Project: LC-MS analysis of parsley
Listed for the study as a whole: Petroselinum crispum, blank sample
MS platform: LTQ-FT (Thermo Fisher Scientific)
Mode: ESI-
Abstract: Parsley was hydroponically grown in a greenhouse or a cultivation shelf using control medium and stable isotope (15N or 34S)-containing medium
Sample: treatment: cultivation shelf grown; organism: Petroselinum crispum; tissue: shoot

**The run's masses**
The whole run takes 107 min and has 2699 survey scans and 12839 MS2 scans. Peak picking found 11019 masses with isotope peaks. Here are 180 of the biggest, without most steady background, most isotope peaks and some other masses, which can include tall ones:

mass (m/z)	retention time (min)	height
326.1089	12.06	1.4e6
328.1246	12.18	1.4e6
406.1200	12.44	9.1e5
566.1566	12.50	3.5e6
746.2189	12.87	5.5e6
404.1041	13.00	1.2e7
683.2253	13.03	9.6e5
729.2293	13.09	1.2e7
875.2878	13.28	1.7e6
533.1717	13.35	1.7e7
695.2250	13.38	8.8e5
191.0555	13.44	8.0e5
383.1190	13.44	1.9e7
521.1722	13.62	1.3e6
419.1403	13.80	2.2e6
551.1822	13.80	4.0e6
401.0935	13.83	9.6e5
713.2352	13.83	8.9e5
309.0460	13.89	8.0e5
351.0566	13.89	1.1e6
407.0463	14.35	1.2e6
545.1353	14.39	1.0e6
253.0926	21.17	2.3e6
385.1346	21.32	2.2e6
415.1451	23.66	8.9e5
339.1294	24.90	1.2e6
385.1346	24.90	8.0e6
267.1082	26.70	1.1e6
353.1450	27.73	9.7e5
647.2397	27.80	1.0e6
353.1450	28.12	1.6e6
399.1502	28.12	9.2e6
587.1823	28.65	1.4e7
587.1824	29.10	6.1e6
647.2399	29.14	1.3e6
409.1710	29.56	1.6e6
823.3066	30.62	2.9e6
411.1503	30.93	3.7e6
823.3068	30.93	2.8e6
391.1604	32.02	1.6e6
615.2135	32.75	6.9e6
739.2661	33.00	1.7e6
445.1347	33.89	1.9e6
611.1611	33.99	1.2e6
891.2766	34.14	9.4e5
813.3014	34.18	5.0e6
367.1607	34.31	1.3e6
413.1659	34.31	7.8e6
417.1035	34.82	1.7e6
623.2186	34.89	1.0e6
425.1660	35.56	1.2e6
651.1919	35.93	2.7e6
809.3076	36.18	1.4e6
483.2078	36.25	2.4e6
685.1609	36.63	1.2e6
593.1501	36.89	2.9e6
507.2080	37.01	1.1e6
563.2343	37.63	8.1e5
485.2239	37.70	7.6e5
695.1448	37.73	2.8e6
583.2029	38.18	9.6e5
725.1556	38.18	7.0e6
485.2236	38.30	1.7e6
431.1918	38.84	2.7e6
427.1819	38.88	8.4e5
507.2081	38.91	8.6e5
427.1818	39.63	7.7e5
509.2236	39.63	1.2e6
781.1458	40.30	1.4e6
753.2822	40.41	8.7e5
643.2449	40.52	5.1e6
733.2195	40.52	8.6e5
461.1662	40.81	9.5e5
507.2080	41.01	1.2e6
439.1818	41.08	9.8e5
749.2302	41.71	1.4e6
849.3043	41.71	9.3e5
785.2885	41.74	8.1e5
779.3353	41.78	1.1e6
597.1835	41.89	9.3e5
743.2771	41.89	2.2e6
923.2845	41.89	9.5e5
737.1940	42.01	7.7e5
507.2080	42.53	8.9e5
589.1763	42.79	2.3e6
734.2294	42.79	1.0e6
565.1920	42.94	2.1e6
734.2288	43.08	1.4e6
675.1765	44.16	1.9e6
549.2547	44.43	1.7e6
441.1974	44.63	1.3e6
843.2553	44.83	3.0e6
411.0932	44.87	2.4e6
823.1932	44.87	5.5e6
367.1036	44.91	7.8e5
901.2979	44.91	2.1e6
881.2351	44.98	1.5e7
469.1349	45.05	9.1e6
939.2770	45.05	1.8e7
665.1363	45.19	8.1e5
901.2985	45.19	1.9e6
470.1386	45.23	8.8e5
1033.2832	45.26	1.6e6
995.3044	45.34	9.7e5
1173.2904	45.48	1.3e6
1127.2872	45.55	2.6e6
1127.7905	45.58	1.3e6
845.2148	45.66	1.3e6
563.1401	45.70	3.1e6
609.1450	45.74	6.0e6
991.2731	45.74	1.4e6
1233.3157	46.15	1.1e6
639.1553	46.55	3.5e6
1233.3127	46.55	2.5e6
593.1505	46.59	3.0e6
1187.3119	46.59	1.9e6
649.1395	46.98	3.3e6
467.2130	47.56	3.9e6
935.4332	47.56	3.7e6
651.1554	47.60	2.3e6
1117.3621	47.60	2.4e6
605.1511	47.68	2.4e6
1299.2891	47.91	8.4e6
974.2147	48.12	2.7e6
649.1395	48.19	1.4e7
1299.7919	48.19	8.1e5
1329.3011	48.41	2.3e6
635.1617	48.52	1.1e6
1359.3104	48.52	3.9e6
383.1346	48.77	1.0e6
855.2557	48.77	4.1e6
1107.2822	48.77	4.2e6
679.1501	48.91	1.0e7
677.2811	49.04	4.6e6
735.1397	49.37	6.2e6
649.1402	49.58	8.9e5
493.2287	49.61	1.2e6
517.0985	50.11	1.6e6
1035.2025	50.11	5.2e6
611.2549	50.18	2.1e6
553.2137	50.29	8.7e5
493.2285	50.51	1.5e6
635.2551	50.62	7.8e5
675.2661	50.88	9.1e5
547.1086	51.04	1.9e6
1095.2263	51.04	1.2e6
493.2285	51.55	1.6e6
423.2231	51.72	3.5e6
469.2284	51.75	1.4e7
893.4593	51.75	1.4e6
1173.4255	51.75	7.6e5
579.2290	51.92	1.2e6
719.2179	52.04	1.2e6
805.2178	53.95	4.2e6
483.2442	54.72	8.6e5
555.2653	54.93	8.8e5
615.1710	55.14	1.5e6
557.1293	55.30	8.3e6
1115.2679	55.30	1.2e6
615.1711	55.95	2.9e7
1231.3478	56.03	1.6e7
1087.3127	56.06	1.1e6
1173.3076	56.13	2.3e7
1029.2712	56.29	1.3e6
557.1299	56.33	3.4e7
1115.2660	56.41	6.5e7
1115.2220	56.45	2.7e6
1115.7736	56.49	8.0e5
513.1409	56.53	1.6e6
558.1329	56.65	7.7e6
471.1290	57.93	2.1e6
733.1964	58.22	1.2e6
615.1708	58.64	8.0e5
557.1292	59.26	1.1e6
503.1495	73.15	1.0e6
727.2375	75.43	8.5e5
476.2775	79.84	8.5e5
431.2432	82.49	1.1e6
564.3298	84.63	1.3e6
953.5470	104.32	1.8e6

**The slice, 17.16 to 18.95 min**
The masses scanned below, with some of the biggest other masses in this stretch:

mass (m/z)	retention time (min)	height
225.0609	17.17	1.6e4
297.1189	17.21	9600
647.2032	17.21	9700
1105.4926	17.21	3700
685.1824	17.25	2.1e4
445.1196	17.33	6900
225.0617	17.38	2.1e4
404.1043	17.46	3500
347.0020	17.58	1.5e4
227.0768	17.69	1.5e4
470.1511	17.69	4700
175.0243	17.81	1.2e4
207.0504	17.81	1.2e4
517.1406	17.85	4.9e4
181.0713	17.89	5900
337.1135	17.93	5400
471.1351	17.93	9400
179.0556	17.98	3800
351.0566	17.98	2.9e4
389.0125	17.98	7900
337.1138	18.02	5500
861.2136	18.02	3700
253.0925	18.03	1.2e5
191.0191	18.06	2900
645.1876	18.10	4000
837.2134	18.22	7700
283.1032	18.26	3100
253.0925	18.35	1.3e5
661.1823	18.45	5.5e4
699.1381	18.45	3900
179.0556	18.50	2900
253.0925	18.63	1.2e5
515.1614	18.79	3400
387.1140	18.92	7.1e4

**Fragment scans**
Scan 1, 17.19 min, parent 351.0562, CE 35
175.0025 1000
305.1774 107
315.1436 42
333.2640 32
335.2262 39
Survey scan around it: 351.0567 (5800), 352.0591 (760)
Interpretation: Best ion formula, uncertain: C12H15O12-. Another ion of the same compound would help confirm this.

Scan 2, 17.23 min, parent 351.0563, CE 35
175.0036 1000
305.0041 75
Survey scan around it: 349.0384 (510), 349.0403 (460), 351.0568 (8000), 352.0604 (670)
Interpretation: Ion C12H15O12-, likely [2M-H]- of C6H8O6; structure open. Another ion of the same compound would help confirm this. Confidence 0.74.

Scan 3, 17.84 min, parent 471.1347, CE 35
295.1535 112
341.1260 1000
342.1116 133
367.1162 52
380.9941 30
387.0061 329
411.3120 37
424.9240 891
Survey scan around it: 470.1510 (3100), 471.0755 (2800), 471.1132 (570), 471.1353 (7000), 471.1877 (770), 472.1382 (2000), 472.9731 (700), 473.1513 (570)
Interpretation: Best ion formula, uncertain: C17H27O15-. Another ion of the same compound would help confirm this. Much of the strong signal is not assigned to this ion.

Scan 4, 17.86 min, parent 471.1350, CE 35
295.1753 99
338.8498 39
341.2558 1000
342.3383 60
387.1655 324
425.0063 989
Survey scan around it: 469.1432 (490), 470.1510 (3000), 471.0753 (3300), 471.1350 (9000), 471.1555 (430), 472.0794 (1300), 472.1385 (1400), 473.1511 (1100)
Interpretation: Best ion formula, uncertain: C17H27O15-. Another ion of the same compound would help confirm this. Much of the strong signal is not assigned to this ion.

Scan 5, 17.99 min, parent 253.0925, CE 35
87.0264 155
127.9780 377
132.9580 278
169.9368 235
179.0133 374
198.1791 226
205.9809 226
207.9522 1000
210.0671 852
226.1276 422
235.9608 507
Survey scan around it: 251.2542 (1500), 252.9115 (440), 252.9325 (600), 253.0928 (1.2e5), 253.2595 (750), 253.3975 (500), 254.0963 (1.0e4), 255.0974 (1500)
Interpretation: Best ion formula, uncertain: C9H17O8-. Much of the strong signal is not assigned to this ion.

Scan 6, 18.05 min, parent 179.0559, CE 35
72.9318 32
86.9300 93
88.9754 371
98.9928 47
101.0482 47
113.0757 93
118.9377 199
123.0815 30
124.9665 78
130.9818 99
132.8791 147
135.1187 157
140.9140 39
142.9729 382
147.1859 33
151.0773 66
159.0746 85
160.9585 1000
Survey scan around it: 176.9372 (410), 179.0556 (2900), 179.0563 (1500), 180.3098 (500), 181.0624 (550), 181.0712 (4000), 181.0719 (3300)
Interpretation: Best ion formula, uncertain: C6H11O6-. Much of the strong signal is not assigned to this ion.

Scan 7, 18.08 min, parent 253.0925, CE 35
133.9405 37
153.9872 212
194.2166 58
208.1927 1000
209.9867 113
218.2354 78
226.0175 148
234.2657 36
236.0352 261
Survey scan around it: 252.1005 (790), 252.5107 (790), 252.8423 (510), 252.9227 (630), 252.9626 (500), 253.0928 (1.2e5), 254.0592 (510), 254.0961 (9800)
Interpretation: Best ion formula, uncertain: C9H17O8-. Much of the strong signal is not assigned to this ion.

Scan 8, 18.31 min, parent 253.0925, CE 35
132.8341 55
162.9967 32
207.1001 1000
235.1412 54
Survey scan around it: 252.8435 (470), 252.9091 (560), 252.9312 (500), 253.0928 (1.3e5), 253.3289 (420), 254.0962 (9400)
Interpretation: Best ion formula, uncertain: C9H17O8-. Much of the strong signal is not assigned to this ion.

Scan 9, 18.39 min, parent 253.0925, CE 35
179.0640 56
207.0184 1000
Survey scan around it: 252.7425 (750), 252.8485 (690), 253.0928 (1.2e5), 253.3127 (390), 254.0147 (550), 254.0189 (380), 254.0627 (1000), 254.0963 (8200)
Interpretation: The ion is C9H17O8-. This scan alone may not settle the call. Much of the strong signal is not assigned to this ion.

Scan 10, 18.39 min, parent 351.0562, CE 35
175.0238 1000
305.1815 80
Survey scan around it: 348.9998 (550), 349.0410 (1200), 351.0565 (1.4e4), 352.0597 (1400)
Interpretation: Best ion formula, uncertain: C12H15O12-. Another ion of the same compound would help confirm this.

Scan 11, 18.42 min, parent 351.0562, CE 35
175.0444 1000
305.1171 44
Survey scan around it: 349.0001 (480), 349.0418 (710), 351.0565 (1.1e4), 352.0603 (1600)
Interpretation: Best ion formula, uncertain: C12H15O12-. Another ion of the same compound would help confirm this.

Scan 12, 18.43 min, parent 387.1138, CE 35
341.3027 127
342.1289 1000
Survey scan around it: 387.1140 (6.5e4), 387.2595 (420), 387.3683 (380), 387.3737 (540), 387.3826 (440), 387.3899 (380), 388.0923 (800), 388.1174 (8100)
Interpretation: Best ion formula, uncertain: C13H23O13-. This scan alone may not settle the call. Much of the strong signal is not assigned to this ion.

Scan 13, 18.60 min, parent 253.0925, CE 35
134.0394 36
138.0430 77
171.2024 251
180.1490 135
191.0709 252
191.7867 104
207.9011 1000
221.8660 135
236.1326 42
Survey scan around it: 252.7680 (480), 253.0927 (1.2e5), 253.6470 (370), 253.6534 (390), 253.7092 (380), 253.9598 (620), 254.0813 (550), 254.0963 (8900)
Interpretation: The ion is C9H17O8-. This scan alone may not settle the call. Much of the strong signal is not assigned to this ion.

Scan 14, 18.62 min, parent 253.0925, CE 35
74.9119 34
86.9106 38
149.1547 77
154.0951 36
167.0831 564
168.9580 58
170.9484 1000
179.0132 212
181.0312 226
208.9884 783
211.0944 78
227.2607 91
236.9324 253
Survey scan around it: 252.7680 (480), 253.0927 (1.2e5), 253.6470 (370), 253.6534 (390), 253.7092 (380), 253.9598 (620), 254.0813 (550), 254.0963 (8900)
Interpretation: The ion is C9H17O8-. This scan alone may not settle the call. Much of the strong signal is not assigned to this ion.

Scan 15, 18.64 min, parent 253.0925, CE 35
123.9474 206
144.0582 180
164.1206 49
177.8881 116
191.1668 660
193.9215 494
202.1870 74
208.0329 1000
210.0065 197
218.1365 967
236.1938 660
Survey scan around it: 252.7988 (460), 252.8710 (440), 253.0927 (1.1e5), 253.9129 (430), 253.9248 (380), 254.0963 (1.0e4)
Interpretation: The ion is C9H17O8-. This scan alone may not settle the call. Much of the strong signal is not assigned to this ion.

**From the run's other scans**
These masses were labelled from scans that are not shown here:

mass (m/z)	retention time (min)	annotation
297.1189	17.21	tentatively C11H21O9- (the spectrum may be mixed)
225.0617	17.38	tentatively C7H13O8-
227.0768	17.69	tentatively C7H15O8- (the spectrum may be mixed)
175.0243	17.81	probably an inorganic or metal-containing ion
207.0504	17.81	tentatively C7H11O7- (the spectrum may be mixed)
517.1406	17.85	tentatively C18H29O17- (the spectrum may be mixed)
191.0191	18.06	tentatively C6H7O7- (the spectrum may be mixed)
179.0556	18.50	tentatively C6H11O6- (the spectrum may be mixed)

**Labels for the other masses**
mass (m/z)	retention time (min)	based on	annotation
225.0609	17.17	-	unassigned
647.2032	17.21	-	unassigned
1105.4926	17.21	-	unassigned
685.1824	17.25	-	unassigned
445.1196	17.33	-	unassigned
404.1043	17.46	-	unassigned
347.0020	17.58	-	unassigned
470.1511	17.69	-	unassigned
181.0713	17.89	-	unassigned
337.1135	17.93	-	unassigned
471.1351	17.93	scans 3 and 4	tentatively C17H27O15- (the spectrum may be mixed)
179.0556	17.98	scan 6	tentatively C6H11O6- (the spectrum may be mixed)
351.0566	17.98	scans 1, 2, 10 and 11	probably C6H8O6 [2M-H]-
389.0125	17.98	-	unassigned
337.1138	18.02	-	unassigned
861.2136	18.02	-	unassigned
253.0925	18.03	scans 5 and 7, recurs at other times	tentatively C9H17O8- (the spectrum may be mixed) (perhaps background, or a peak's tail)
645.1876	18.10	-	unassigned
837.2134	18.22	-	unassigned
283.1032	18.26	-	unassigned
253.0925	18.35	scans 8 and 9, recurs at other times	tentatively C9H17O8- (the spectrum may be mixed) (perhaps background, or a peak's tail)
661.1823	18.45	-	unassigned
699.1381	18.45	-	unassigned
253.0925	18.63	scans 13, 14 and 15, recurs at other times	probably C9H17O8- (the spectrum may be mixed) (perhaps background, or a peak's tail)
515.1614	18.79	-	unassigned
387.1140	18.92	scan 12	tentatively C13H23O13- (the spectrum may be mixed)